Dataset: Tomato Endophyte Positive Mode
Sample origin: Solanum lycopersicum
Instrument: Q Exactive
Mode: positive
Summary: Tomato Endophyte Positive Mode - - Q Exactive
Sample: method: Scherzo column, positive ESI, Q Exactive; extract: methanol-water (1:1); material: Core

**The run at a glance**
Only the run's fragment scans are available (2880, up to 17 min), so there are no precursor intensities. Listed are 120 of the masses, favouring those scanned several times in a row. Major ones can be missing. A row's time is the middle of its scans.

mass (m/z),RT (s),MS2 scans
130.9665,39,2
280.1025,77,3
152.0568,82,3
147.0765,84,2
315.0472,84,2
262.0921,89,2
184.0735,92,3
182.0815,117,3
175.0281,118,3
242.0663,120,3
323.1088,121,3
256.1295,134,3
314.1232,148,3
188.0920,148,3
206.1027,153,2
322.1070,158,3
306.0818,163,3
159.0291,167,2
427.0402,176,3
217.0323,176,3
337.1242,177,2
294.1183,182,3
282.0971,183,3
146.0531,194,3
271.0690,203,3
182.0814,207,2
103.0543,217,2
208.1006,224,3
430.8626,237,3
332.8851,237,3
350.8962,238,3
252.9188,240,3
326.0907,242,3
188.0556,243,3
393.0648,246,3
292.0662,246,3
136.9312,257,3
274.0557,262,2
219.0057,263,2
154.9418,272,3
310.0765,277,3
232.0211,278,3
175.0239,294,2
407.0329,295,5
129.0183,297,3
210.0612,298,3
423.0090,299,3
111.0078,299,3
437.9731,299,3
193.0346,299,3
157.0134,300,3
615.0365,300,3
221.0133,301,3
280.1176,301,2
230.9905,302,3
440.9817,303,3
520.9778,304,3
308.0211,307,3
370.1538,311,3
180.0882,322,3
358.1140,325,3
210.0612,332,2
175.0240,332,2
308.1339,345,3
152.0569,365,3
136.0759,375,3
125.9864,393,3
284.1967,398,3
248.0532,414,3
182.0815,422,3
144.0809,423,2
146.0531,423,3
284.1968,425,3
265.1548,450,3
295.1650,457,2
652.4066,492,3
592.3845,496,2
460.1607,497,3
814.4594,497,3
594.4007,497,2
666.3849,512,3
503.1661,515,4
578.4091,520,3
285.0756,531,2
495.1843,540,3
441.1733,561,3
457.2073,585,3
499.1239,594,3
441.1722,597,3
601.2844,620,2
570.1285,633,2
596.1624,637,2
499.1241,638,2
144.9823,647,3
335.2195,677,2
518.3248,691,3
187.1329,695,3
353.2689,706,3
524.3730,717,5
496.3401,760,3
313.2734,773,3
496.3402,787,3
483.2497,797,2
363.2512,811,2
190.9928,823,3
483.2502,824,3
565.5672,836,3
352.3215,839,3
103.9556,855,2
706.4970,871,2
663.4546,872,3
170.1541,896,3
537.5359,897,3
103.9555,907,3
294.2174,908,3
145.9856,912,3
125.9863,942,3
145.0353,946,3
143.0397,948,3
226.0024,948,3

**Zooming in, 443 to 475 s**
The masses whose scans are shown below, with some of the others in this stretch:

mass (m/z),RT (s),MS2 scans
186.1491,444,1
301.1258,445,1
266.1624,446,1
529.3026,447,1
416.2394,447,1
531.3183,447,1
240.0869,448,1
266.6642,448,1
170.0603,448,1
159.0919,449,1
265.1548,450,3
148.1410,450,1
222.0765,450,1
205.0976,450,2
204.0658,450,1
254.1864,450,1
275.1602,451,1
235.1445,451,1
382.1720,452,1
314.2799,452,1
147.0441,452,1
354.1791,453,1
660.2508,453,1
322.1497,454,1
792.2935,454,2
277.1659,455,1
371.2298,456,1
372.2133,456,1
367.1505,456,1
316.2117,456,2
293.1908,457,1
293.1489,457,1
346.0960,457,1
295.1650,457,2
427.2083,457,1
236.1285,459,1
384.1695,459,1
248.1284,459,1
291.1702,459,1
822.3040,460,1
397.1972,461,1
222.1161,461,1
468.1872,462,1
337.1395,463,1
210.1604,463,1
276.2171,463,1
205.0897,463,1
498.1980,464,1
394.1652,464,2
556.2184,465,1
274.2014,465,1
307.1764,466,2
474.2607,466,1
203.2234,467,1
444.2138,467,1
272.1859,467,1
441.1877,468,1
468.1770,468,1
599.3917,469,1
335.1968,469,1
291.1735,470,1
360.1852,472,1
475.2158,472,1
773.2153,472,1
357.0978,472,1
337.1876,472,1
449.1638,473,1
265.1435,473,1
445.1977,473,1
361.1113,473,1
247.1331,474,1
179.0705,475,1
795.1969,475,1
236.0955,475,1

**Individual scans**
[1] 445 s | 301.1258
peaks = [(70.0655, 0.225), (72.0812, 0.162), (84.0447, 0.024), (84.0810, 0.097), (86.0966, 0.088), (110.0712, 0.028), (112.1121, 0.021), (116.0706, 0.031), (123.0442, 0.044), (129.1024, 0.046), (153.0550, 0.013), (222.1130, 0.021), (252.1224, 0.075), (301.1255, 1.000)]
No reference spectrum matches. Tentative formulas, best first: C10H17N6O5+ 0.21. Low-mass fragments fit 129.1024 C6H13N2O+, 123.0442 C7H7O2+, 116.0706 C5H10NO2+, 112.1121 C7H14N+, 110.0712 C5H8N3+, 86.0966 C5H12N+, 84.0810 C5H10N+, 84.0447 C4H6NO+, 72.0812 C4H10N+, 70.0655 C4H8N+. Possible markers: 86.0966 (leucine or isoleucine immonium), 84.0810 (lysine or pipecolate immonium), 70.0655 (proline immonium).

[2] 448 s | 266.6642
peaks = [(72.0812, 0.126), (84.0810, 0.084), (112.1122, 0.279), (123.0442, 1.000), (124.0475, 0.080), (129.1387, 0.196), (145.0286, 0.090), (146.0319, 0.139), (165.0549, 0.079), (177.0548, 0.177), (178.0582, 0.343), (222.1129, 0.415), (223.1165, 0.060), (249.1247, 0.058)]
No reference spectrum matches. No confident formula.

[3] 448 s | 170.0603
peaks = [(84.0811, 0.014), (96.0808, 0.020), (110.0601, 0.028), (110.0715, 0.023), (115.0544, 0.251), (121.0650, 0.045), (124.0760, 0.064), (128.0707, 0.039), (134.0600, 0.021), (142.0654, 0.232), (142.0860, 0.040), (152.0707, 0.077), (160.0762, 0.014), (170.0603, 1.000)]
The ion is C11H8NO+. (p = 1.00).
Annotated peaks:
m/z 115.0544 C9H7+ (loss of C2HNO)
m/z 142.0654 C10H8N+ (loss of CO)
m/z 170.0603 C11H8NO+ precursor

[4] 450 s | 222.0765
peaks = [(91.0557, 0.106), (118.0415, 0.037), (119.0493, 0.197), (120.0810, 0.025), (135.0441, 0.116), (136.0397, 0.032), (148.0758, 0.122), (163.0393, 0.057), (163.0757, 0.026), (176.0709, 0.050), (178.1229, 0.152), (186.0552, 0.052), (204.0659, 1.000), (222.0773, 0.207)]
The ion is C11H12NO4+. (p = 1.00).
Annotated peaks:
m/z 119.0493 C8H7O+ (loss of C3H5NO3)
m/z 135.0441 C8H7O2+ (loss of C3H5NO2)
m/z 148.0758 C9H10NO+ (loss of C2H2O3)
m/z 163.0393 C9H7O3+ (loss of C2H5NO)
m/z 176.0709 C10H10NO2+ (loss of CH2O2)
m/z 186.0552 C11H8NO2+ (loss of 2 H2O)
m/z 204.0659 C11H10NO3+ (loss of H2O)
m/z 222.0773 C11H12NO4+ precursor

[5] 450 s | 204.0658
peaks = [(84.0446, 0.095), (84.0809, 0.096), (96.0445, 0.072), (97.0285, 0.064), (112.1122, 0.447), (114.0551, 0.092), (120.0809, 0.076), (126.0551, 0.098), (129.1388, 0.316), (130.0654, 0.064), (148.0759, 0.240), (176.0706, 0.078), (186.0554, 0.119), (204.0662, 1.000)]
The ion is C11H10NO3+. Possibly formed in the source.

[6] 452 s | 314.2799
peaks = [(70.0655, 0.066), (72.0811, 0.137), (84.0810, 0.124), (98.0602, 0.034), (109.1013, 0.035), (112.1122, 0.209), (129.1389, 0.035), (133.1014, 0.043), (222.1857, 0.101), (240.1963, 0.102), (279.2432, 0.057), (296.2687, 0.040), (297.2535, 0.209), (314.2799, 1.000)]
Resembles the [M+H]+ spectrum of 3-hydroxydecanoyl spermidine (CCCCCCCC(O)CC(=O)NCCCCNCCCN, m/z 316.2959); the precursor differs by -H2. Likely C17H35N3O2, observed as [M+H]+. The scaffold is a hypothesis.
Annotated peaks:
m/z 70.0655 C4H8N+
m/z 72.0811 C4H10N+
m/z 84.0810 C5H10N+
m/z 98.0602 C5H8NO+
m/z 112.1122 C7H14N+
m/z 129.1389 C7H17N2+ (loss of C10H19NO2)
m/z 133.1014 C10H13+
m/z 222.1857 C14H24NO+
m/z 240.1963 C14H26NO2+ (loss of C3H10N2)
m/z 279.2432 C17H31N2O+ (loss of H2O + NH3)
m/z 296.2687 C17H34N3O+ (loss of H2O)
m/z 297.2535 C17H33N2O2+ (loss of NH3)
m/z 314.2799 C17H36N3O2+ precursor

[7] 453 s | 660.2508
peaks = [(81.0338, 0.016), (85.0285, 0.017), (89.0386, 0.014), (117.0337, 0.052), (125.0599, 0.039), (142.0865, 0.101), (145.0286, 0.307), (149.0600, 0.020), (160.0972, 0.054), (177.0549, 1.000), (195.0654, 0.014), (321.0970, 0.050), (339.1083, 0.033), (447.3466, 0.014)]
Best ion formula, uncertain: C29H42NO16+. (p = 0.84).
Annotated peaks:
m/z 117.0337 C8H5O+
m/z 142.0865 C7H12NO2+
m/z 145.0286 C9H5O2+
m/z 160.0972 C7H14NO3+
m/z 177.0549 C10H9O3+
m/z 321.0970 C16H17O7+

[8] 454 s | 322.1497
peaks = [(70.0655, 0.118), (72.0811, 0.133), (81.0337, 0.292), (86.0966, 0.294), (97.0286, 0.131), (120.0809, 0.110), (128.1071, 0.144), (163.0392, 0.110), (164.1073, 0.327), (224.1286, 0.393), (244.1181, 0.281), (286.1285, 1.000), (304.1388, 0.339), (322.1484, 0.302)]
Likely formula C13H23NO8 ([M+H]+, ion C13H24NO8+). (p = 0.94).
Annotated peaks:
m/z 70.0655 C4H8N+
m/z 72.0811 C4H10N+
m/z 81.0337 C5H5O+
m/z 86.0966 C5H12N+
m/z 97.0286 C5H5O2+
m/z 120.0809 C8H10N+
m/z 128.1071 C7H14NO+ (loss of C6H10O7)
m/z 163.0392 C9H7O3+
m/z 164.1073 C10H14NO+
m/z 224.1286 C12H18NO3+
m/z 244.1181 C11H18NO5+ (loss of C2H6O3)
m/z 286.1285 C13H20NO6+ (loss of 2 H2O)
m/z 304.1388 C13H22NO7+ (loss of H2O)
m/z 322.1484 C13H24NO8+ precursor
Possible structures for C13H23NO8 [M+H]+ (probability):
COC(=O)C(CC(C)C)NC(=O)C1OC(O)C(O)C(O)C1O (in silico) 0.08
COC(=O)C(CC(C)C)NC(=O)C(O)C(O)C(O)C(O)C=O (in silico) 0.04
other 0.88

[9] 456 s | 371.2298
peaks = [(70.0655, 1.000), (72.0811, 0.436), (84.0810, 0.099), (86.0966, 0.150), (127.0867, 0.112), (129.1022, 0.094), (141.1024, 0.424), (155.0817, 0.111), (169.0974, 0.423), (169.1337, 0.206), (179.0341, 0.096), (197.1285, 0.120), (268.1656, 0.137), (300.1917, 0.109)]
Likely formula C17H30N4O5 ([M+H]+, ion C17H31N4O5+). (p = 0.92). Likely class: Polypeptides.
Annotated peaks:
m/z 70.0655 C4H8N+
m/z 72.0811 C4H10N+
m/z 84.0810 C5H10N+
m/z 86.0966 C5H12N+
m/z 127.0867 C6H11N2O+
m/z 129.1022 C6H13N2O+
m/z 141.1024 C7H13N2O+
m/z 155.0817 C7H11N2O2+
m/z 169.0974 C8H13N2O2+
m/z 169.1337 C9H17N2O+
m/z 179.0341 C9H7O4+
m/z 197.1285 C10H17N2O2+ (loss of C7H14N2O3)
m/z 268.1656 C13H22N3O3+ (loss of C4H9NO2)
m/z 300.1917 C14H26N3O4+ (loss of C3H5NO)
Possible structures for C17H30N4O5 [M+H]+ (probability):
COC(=O)C(C)NC(=O)C(NC(=O)C1CCCN1C(=O)C(C)N)C(C)C (in silico) 0.13
other 0.87

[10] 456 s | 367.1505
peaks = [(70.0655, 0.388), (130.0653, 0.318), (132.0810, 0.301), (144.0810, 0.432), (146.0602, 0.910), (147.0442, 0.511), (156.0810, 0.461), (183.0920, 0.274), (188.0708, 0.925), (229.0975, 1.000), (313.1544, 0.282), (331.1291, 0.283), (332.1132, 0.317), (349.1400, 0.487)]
[M+H]+ of C17H22N2O7; probably 1-beta-D-Glucopyranosyl-L-tryptophan, NC(Cc1cn(C2OC(CO)C(O)C(O)C2O)c2ccccc12)C(=O)O or a near isomer. (p = 0.82).
Annotated peaks:
m/z 70.0655 C4H8N+
m/z 130.0653 C9H8N+
m/z 132.0810 C9H10N+
m/z 144.0810 C10H10N+
m/z 146.0602 C9H8NO+
m/z 147.0442 C9H7O2+
m/z 156.0810 C11H10N+
m/z 183.0920 C12H11N2+ (loss of C5H12O7)
m/z 188.0708 C11H10NO2+ (loss of C6H13NO5)
m/z 229.0975 C13H13N2O2+ (loss of C4H10O5)
m/z 331.1291 C17H19N2O5+ (loss of 2 H2O)
m/z 332.1132 C17H18NO6+ (loss of H2O + NH3)
m/z 349.1400 C17H21N2O6+ (loss of H2O)

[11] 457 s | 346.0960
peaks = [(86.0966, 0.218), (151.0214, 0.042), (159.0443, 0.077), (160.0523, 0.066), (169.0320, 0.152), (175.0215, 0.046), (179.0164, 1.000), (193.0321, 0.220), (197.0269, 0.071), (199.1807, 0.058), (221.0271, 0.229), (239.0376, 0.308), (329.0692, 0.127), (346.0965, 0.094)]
Level 4: C14H20NO7S+.
Annotated peaks:
m/z 151.0214 C8H7OS+ (loss of C6H13NO6)
m/z 159.0443 C10H7O2+
m/z 169.0320 C8H9O2S+ (loss of C6H11NO5)
m/z 175.0215 C10H7OS+
m/z 179.0164 C9H7O2S+ (loss of C5H13NO5)
m/z 193.0321 C10H9O2S+ (loss of C4H11NO5)
m/z 197.0269 C9H9O3S+ (loss of C5H11NO4)
m/z 221.0271 C11H9O3S+
m/z 239.0376 C11H11O4S+ (loss of C3H9NO3)
m/z 329.0692 C14H17O7S+ (loss of NH3)
m/z 346.0965 C14H20NO7S+ precursor

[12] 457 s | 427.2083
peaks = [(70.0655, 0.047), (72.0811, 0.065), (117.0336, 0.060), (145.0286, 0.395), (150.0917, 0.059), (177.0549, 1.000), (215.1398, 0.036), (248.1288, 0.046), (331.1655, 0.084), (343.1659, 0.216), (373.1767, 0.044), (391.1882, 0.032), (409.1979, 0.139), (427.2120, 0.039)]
Likely formula C20H30N2O8 ([M+H]+, ion C20H31N2O8+). (p = 0.95).
Annotated peaks:
m/z 70.0655 C4H8N+
m/z 72.0811 C4H10N+
m/z 117.0336 C8H5O+
m/z 145.0286 C9H5O2+
m/z 150.0917 C9H12NO+
m/z 177.0549 C10H9O3+
m/z 248.1288 C14H18NO3+ (loss of C6H13NO5)
m/z 331.1655 C18H23N2O4+
m/z 343.1659 C19H23N2O4+
m/z 373.1767 C20H25N2O5+ (loss of 3 H2O)
m/z 409.1979 C20H29N2O7+ (loss of H2O)
m/z 427.2120 C20H31N2O8+ precursor
Possible structures for C20H30N2O8 [M+H]+ (probability):
COc1cc(C=CC(=O)NCCCCNCC(=O)C(O)C(O)C(O)CO)ccc1O (in silico) 0.22
other 0.78

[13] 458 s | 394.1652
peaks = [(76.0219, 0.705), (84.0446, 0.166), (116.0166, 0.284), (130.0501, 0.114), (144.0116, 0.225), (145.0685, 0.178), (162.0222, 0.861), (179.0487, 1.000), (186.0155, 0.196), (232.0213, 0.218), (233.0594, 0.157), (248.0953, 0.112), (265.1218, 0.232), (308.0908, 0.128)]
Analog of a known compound (CCCCCCCCCC(=O)NC(CCC(=O)NC(CS)C(=O)NCC(=O)O)C(=O)O); mass difference -68.0626, -C5H8. Formula C15H27N3O7S, [M+H]+. Treat the relationship as a lead only.
Annotated peaks:
m/z 76.0219 C2H6NS+
m/z 84.0446 C4H6NO+
m/z 116.0166 C4H6NOS+
m/z 130.0501 C5H8NO3+
m/z 144.0116 C5H6NO2S+
m/z 145.0685 C7H13OS+
m/z 162.0222 C5H8NO3S+
m/z 233.0594 C8H13N2O4S+ (loss of C7H15NO3)
m/z 265.1218 C10H21N2O4S+ (loss of C5H7NO3)
m/z 308.0908 C10H18N3O6S+ (loss of C5H10O)

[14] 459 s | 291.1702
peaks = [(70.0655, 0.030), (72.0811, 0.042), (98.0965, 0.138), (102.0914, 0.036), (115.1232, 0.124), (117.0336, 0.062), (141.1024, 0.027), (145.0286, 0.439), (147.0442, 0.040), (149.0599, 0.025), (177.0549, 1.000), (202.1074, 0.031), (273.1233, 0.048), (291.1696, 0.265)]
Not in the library, but it fragments like Feruloylputrescine (COc1cc(C=CC(=O)NCCCCN)ccc1O) offset by +26.0157 = +C2H2. Likely C16H22N2O3, observed as [M+H]+. Likely change: C2H2 more (two carbons and a double bond). The formula is firmer than the structure.
Annotated peaks:
m/z 72.0811 C4H10N+
m/z 98.0965 C6H12N+ (loss of C10H11NO3)
m/z 115.1232 C6H15N2+ (loss of C10H8O3)
m/z 117.0336 C8H5O+ (loss of C8H18N2O2)
m/z 141.1024 C7H13N2O+ (loss of C9H10O2)
m/z 145.0286 C9H5O2+ (loss of C7H18N2O)
m/z 147.0442 C9H7O2+ (loss of C7H16N2O)
m/z 149.0599 C9H9O2+ (loss of C7H14N2O)
m/z 177.0549 C10H9O3+ (loss of C6H14N2)
m/z 291.1696 C16H23N2O3+ precursor

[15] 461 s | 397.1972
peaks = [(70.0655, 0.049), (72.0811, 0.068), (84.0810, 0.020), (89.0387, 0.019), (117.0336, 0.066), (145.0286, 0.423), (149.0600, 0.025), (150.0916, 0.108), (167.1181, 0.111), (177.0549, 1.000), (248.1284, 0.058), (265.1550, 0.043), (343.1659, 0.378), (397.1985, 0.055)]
Likely formula C19H28N2O7 ([M+H]+, ion C19H29N2O7+). (p = 0.79).
Annotated peaks:
m/z 70.0655 C4H8N+
m/z 72.0811 C4H10N+
m/z 117.0336 C8H5O+
m/z 145.0286 C9H5O2+
m/z 150.0916 C9H12NO+
m/z 167.1181 C9H15N2O+
m/z 177.0549 C10H9O3+
m/z 248.1284 C14H18NO3+ (loss of C5H11NO4)
m/z 265.1550 C14H21N2O3+ (loss of C5H8O4)
m/z 343.1659 C19H23N2O4+ (loss of 3 H2O)
m/z 397.1985 C19H29N2O7+ precursor

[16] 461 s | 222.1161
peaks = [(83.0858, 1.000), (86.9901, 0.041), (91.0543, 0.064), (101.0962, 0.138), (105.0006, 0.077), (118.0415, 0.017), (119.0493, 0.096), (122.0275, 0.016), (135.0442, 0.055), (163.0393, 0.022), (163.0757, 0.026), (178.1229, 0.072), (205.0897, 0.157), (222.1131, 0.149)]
The ion is C9H20NO3S+. (p = 0.98). Likely class: Carboxylic acids and derivatives.
Annotated peaks:
m/z 83.0858 C6H11+ (loss of C3H9NO3S)
m/z 86.9901 C3H3OS+
m/z 91.0543 C7H7+
m/z 101.0962 C6H13O+ (loss of C3H7NO2S)
m/z 105.0006 C3H5O2S+ (loss of C6H15NO)
m/z 119.0493 C8H7O+
m/z 205.0897 C9H17O3S+ (loss of NH3)

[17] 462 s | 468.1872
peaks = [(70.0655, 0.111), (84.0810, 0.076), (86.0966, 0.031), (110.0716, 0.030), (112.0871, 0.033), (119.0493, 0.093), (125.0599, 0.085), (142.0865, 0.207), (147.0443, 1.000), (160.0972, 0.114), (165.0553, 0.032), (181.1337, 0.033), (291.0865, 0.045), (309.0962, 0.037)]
Likely formula C22H29NO10 ([M+H]+, ion C22H30NO10+). (p = 0.73). Likely class: Cinnamic acids and derivatives.
Annotated peaks:
m/z 70.0655 C4H8N+
m/z 84.0810 C5H10N+
m/z 119.0493 C8H7O+
m/z 125.0599 C7H9O2+
m/z 142.0865 C7H12NO2+
m/z 147.0443 C9H7O2+
m/z 160.0972 C7H14NO3+
m/z 291.0865 C15H15O6+ (loss of C7H15NO4)

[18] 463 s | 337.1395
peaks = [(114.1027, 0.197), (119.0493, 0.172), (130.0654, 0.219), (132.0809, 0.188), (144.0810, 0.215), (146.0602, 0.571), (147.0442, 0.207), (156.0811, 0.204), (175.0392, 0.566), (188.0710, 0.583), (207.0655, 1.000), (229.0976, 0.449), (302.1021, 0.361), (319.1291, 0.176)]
Likely formula C16H20N2O6 ([M+H]+, ion C16H21N2O6+). (p = 0.96).
Annotated peaks:
m/z 119.0493 C8H7O+
m/z 130.0654 C9H8N+
m/z 132.0809 C9H10N+
m/z 144.0810 C10H10N+ (loss of C6H11NO6)
m/z 146.0602 C9H8NO+ (loss of C7H13NO5)
m/z 147.0442 C9H7O2+ (loss of C7H14N2O4)
m/z 156.0811 C11H10N+ (loss of C5H11NO6)
m/z 175.0392 C10H7O3+ (loss of C6H14N2O3)
m/z 188.0710 C11H10NO2+ (loss of C5H11NO4)
m/z 207.0655 C11H11O4+ (loss of C5H10N2O2)
m/z 229.0976 C13H13N2O2+ (loss of C3H8O4)
m/z 302.1021 C16H16NO5+ (loss of H2O + NH3)
m/z 319.1291 C16H19N2O5+ (loss of H2O)

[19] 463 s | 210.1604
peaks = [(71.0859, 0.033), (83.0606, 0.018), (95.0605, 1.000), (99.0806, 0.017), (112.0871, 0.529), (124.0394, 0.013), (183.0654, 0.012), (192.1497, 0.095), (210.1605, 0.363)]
Likely formula C11H19N3O ([M+H]+, ion C11H20N3O+). (p = 1.00).
Annotated peaks:
m/z 95.0605 C5H7N2+ (loss of C6H13NO)
m/z 112.0871 C5H10N3+ (loss of C6H10O)
m/z 192.1497 C11H18N3+ (loss of H2O)
m/z 210.1605 C11H20N3O+ precursor

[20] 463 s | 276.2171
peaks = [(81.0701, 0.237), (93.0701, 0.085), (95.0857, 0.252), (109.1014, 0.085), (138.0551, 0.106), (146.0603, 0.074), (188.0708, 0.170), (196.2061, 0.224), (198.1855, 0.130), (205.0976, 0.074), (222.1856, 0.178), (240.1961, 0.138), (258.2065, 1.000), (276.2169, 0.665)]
Likely formula C14H29NO4 ([M+H]+, ion C14H30NO4+). (p = 0.98).
Annotated peaks:
m/z 81.0701 C6H9+
m/z 93.0701 C7H9+
m/z 95.0857 C7H11+
m/z 109.1014 C8H13+
m/z 196.2061 C13H26N+ (loss of CH4O4)
m/z 198.1855 C12H24NO+ (loss of C2H6O3)
m/z 222.1856 C14H24NO+ (loss of 3 H2O)
m/z 240.1961 C14H26NO2+ (loss of 2 H2O)
m/z 258.2065 C14H28NO3+ (loss of H2O)
m/z 276.2169 C14H30NO4+ precursor

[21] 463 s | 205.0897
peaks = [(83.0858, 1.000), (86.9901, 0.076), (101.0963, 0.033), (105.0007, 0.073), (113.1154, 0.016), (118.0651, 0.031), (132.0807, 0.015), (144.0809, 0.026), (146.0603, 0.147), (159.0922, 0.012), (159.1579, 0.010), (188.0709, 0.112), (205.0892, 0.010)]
Best ion formula, uncertain: C9H17O3S+. (p = 0.75).
Annotated peaks:
m/z 83.0858 C6H11+ (loss of C3H6O3S)
m/z 86.9901 C3H3OS+ (loss of C6H14O2)
m/z 105.0007 C3H5O2S+ (loss of C6H12O)
m/z 205.0892 C9H17O3S+ precursor
Possible structures for C9H16O3S [M+H]+ (probability):
6-hydroxyhexyl 2-sulfanylprop-2-enoate, C=C(S)C(=O)OCCCCCCO 0.23
other 0.77

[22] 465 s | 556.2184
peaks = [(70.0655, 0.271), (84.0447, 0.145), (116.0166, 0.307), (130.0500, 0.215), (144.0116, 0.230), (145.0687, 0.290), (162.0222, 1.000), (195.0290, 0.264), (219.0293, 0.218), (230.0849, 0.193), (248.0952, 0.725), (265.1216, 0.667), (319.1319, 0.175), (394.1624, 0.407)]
Likely formula C21H37N3O12S ([M+H]+, ion C21H38N3O12S+). (p = 0.96). Likely class: Carboxylic acids and derivatives.
Annotated peaks:
m/z 70.0655 C4H8N+
m/z 84.0447 C4H6NO+
m/z 116.0166 C4H6NOS+
m/z 130.0500 C5H8NO3+
m/z 144.0116 C5H6NO2S+
m/z 145.0687 C7H13OS+
m/z 162.0222 C5H8NO3S+
m/z 195.0290 C9H7O5+
m/z 230.0849 C10H16NO3S+
m/z 248.0952 C10H18NO4S+
m/z 319.1319 C13H23N2O5S+
m/z 394.1624 C18H24N3O7+

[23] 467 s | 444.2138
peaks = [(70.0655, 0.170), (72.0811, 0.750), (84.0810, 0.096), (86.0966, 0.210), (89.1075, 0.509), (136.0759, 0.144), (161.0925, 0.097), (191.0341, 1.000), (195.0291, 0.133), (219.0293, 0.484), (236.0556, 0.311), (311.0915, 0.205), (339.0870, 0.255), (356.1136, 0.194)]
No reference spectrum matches. Tentative formulas, best first: C23H30N3O6+ 0.45. Low-mass fragments fit 161.0925 C6H13N2O3+, 136.0759 C8H10NO+, 89.1075 C4H13N2+, 86.0966 C5H12N+, 84.0810 C5H10N+, 72.0811 C4H10N+, 70.0655 C4H8N+. Possible markers: 86.0966 (leucine or isoleucine immonium), 70.0655 (proline immonium).

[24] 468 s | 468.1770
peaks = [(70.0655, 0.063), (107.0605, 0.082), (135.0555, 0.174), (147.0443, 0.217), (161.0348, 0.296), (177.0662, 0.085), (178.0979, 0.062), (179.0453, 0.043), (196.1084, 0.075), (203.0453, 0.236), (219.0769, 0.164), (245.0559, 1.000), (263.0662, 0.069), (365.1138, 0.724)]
Best ion formula, uncertain: C24H26N3O7+. (p = 0.57).
Annotated peaks:
m/z 70.0655 C4H8N+
m/z 107.0605 C6H7N2+
m/z 135.0555 C7H7N2O+
m/z 147.0443 C9H7O2+
m/z 161.0348 C8H5N2O2+
m/z 177.0662 C9H9N2O2+
m/z 178.0979 C9H12N3O+
m/z 179.0453 C8H7N2O3+
m/z 196.1084 C9H14N3O2+
m/z 203.0453 C10H7N2O3+
m/z 219.0769 C11H11N2O3+
m/z 245.0559 C12H9N2O4+
m/z 263.0662 C12H11N2O5+
m/z 365.1138 C20H17N2O5+ (loss of C4H9NO2)

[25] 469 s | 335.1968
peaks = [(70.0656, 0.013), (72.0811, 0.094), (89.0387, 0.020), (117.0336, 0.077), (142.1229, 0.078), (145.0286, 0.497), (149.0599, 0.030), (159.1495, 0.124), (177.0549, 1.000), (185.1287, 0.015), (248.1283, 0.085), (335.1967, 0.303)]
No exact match. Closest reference: Feruloylputrescine, COc1cc(C=CC(=O)NCCCCN)ccc1O ([M+H]+ 265.1547), shifted by +70.0419 (+C4H6O). Likely C18H26N2O4, observed as [M+H]+. The formula is firmer than the structure.
Annotated peaks:
m/z 72.0811 C4H10N+
m/z 89.0387 C7H5+
m/z 117.0336 C8H5O+
m/z 142.1229 C8H16NO+ (loss of C10H11NO3)
m/z 145.0286 C9H5O2+ (loss of C9H22N2O2)
m/z 149.0599 C9H9O2+ (loss of C9H18N2O2)
m/z 159.1495 C8H19N2O+ (loss of C10H8O3)
m/z 177.0549 C10H9O3+ (loss of C8H18N2O)
m/z 185.1287 C9H17N2O2+ (loss of C9H10O2)
m/z 248.1283 C14H18NO3+ (loss of C4H9NO)
m/z 335.1967 C18H27N2O4+ precursor

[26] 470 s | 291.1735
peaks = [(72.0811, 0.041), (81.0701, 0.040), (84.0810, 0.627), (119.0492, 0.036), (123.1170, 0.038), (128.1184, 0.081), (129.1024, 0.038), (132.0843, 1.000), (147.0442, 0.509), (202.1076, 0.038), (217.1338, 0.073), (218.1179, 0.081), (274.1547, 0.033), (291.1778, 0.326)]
Likely formula C13H26N2O3S ([M+H]+, ion C13H27N2O3S+). A better scan would help confirm this. (p = 0.90).
Annotated peaks:
m/z 72.0811 C4H10N+
m/z 81.0701 C6H9+
m/z 84.0810 C5H10N+
m/z 132.0843 C6H14NS+ (loss of C7H13NO3)
m/z 147.0442 C9H7O2+

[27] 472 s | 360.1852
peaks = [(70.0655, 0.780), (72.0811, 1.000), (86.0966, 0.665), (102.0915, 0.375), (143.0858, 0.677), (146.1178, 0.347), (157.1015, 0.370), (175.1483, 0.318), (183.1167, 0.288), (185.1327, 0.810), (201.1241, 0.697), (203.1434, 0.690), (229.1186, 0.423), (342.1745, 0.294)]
Best ion formula, uncertain: C17H30NO5S+. (p = 0.50).
Annotated peaks:
m/z 70.0655 C4H8N+
m/z 72.0811 C4H10N+
m/z 86.0966 C5H12N+
m/z 102.0915 C5H12NO+
m/z 143.0858 C11H11+
m/z 146.1178 C7H16NO2+
m/z 157.1015 C12H13+
m/z 175.1483 C13H19+ (loss of C4H11NO5S)
m/z 183.1167 C14H15+
m/z 185.1327 C14H17+
m/z 203.1434 C14H19O+
m/z 342.1745 C17H28NO4S+ (loss of H2O)

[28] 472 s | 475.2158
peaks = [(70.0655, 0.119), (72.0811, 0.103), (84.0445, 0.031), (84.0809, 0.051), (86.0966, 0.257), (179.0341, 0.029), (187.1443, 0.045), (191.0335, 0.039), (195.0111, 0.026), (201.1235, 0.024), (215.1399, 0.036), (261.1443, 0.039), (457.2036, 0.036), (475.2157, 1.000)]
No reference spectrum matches. No confident formula. Low-mass fragments fit 86.0966 C5H12N+, 84.0809 C5H10N+, 84.0445 C4H6NO+, 72.0811 C4H10N+, 70.0655 C4H8N+. Possible markers: 86.0966 (leucine or isoleucine immonium), 84.0809 (lysine or pipecolate immonium), 70.0655 (proline immonium).

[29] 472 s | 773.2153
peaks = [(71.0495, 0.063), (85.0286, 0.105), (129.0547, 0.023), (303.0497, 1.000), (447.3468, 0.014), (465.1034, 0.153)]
Likely formula C33H40O21 ([M+H]+, ion C33H41O21+). (p = 1.00). Likely class: Flavonoids.
Annotated peaks:
m/z 71.0495 C4H7O+
m/z 85.0286 C4H5O2+
m/z 303.0497 C15H11O7+
m/z 465.1034 C21H21O12+
Possible structures for C33H40O21 [M+H]+ (probability):
CC1OC(OC2C(Oc3c(-c4ccc(O)c(O)c4)oc4cc(OC5OC(CO)C(O)C(O)C5O)cc(O)c4c3=O)OC(CO)C(O)C2O)C(O)C(O)C1O 0.08
CC1OC(OCC2OC(Oc3c(-c4ccc(O)cc4)oc4cc(O)c(OC5OC(CO)C(O)C(O)C5O)c(O)c4c3=O)C(O)C(O)C2O)C(O)C(O)C1O 0.04
CC1OC(OCC2OC(Oc3cc(O)c4c(=O)c(OC5OC(CO)C(O)C(O)C5O)c(-c5ccc(O)c(O)c5)oc4c3)C(O)C(O)C2O)C(O)C(O)C1O 0.03
other 0.85

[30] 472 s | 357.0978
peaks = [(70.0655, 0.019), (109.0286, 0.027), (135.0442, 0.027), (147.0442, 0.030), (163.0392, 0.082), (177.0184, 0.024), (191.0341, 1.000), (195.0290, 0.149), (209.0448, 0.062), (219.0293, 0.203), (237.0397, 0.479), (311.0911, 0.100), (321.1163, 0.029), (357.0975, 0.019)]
The ion is C19H17O7+. (p = 1.00).
Annotated peaks:
m/z 163.0392 C9H7O3+ (loss of C10H10O4)
m/z 191.0341 C10H7O4+ (loss of C9H10O3)
m/z 195.0290 C9H7O5+ (loss of C10H10O2)
m/z 209.0448 C10H9O5+ (loss of C9H8O2)
m/z 219.0293 C11H7O5+ (loss of C8H10O2)
m/z 237.0397 C11H9O6+ (loss of C8H8O)
m/z 311.0911 C18H15O5+ (loss of CH2O2)
m/z 357.0975 C19H17O7+ precursor

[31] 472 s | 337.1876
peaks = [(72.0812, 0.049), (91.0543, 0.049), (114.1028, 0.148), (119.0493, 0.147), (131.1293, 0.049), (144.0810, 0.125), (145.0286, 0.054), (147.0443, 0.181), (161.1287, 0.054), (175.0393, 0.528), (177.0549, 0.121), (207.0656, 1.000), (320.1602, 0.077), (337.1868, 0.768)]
Tentatively Sinapoylagmatine, COc1cc(C=CC(=O)NCCCCN=C(N)N)cc(OC)c1O (C16H24N4O4, [M+H]+). (p = 0.63). Likely class: Cinnamic acids and derivatives.
Annotated peaks:
m/z 72.0812 C4H10N+
m/z 91.0543 C7H7+
m/z 114.1028 C5H12N3+
m/z 119.0493 C8H7O+
m/z 131.1293 C5H15N4+
m/z 144.0810 C10H10N+ (loss of C6H15N3O4)
m/z 145.0286 C9H5O2+ (loss of C7H20N4O2)
m/z 147.0443 C9H7O2+ (loss of C7H18N4O2)
m/z 161.1287 C7H17N2O2+ (loss of C9H8N2O2)
m/z 175.0393 C10H7O3+ (loss of C6H18N4O)
m/z 177.0549 C10H9O3+ (loss of C6H16N4O)
m/z 207.0656 C11H11O4+ (loss of C5H14N4)
m/z 320.1602 C16H22N3O4+ (loss of NH3)
m/z 337.1868 C16H25N4O4+ precursor
Possible structures for C16H24N4O4 [M+H]+ (probability):
Sinapoylagmatine, COc1cc(C=CC(=O)NCCCCN=C(N)N)cc(OC)c1O 0.63
other 0.37

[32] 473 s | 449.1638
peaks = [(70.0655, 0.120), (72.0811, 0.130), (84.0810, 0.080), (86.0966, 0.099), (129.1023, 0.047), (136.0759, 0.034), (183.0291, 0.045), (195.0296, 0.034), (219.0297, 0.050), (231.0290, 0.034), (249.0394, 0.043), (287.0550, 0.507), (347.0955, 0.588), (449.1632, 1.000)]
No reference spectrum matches. Tentative formulas, best first: C15H25N6O10+ 0.19. Low-mass fragments fit 136.0759 C8H10NO+, 129.1023 C6H13N2O+, 86.0966 C5H12N+, 84.0810 C5H10N+, 72.0811 C4H10N+, 70.0655 C4H8N+. Possible markers: 86.0966 (leucine or isoleucine immonium), 70.0655 (proline immonium).

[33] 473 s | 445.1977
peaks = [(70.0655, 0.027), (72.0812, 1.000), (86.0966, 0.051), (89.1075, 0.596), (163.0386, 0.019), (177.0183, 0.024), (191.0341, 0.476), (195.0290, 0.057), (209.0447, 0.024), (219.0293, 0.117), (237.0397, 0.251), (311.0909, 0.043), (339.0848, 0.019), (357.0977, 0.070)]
Best ion formula, uncertain: C23H29N2O7+. (p = 0.60).
Annotated peaks:
m/z 72.0812 C4H10N+
m/z 86.0966 C5H12N+
m/z 89.1075 C4H13N2+
m/z 191.0341 C10H7O4+
m/z 195.0290 C9H7O5+
m/z 219.0293 C11H7O5+
m/z 237.0397 C11H9O6+
m/z 311.0909 C18H15O5+ (loss of C5H14N2O2)
m/z 357.0977 C19H17O7+ (loss of C4H12N2)

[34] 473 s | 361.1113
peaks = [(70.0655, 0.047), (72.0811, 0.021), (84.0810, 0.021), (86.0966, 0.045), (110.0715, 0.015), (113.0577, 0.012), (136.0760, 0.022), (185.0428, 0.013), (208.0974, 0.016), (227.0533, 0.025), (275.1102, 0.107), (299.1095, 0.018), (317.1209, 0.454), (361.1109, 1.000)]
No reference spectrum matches. No confident formula. Losses from the precursor: CO2 to 317.1209, C3H2O3 to 275.1102. Low-mass fragments fit 86.0966 C5H12N+, 70.0655 C4H8N+.

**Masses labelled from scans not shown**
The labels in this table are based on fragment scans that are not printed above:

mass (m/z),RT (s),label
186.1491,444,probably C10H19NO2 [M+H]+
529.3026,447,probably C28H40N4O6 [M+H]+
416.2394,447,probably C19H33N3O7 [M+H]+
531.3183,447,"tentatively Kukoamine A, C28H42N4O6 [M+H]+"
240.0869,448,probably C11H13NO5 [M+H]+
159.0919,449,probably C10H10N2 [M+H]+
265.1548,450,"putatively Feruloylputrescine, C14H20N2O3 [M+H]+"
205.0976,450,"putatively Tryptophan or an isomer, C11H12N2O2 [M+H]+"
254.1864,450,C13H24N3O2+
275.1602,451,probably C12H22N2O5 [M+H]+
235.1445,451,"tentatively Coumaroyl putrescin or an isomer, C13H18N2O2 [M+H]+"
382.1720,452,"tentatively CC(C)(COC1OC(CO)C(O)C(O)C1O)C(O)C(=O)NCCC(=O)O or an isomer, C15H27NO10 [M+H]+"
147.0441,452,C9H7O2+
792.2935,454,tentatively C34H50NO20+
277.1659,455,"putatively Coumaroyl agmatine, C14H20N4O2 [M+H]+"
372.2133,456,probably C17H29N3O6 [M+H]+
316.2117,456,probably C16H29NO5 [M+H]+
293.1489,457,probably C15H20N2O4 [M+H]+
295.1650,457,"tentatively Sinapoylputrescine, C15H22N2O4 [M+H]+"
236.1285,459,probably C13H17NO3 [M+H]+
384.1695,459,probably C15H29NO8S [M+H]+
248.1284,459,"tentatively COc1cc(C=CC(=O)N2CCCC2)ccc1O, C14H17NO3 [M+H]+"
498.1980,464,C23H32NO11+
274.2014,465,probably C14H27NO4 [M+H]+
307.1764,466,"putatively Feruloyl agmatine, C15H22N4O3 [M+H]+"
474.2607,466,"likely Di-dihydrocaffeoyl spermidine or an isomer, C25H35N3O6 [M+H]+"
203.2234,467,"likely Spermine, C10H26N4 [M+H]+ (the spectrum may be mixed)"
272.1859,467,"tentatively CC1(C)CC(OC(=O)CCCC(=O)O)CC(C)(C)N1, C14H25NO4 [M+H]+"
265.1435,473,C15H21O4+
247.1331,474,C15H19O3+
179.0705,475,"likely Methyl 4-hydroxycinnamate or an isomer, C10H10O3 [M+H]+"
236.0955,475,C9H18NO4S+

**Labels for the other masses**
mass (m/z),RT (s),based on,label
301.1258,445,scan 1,unknown
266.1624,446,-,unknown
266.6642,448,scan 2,unknown
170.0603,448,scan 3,C11H8NO+
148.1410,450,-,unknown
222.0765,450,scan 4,C11H12NO4+
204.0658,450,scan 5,probably C11H10NO3+
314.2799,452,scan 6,probably C17H35N3O2 [M+H]+
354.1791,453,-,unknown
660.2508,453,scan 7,tentatively C29H42NO16+
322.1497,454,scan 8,probably C13H23NO8 [M+H]+
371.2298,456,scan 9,probably C17H30N4O5 [M+H]+
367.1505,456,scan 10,"likely 1-beta-D-Glucopyranosyl-L-tryptophan or an isomer, C17H22N2O7 [M+H]+"
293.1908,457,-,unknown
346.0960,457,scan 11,C14H20NO7S+
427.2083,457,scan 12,probably C20H30N2O8 [M+H]+
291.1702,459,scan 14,probably C16H22N2O3 [M+H]+
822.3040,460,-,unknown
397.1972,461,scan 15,probably C19H28N2O7 [M+H]+
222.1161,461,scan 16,C9H20NO3S+
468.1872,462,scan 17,probably C22H29NO10 [M+H]+
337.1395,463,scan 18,probably C16H20N2O6 [M+H]+
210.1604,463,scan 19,probably C11H19N3O [M+H]+
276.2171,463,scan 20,probably C14H29NO4 [M+H]+
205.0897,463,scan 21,tentatively C9H17O3S+
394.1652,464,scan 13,probably C15H27N3O7S [M+H]+
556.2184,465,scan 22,probably C21H37N3O12S [M+H]+
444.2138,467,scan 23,unknown
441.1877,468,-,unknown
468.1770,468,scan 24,tentatively C24H26N3O7+
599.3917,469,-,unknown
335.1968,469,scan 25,probably C18H26N2O4 [M+H]+
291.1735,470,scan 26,probably C13H26N2O3S [M+H]+
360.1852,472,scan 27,tentatively C17H30NO5S+
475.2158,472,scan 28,unknown
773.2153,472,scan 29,probably C33H40O21 [M+H]+
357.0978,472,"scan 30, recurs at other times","C19H17O7+ (perhaps background, or a peak's tail)"
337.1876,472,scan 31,"tentatively Sinapoylagmatine, C16H24N4O4 [M+H]+"
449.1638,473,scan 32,unknown
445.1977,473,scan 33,tentatively C23H29N2O7+
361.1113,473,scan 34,unknown
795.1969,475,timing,probably [M+Na]+ of the molecule that gives 773.2153 (C33H40O21)

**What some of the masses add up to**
- At 472 s, 2 masses probably come from one molecule, C33H40O21: 773.2153 [M+H]+ and 795.1969 [M+Na]+.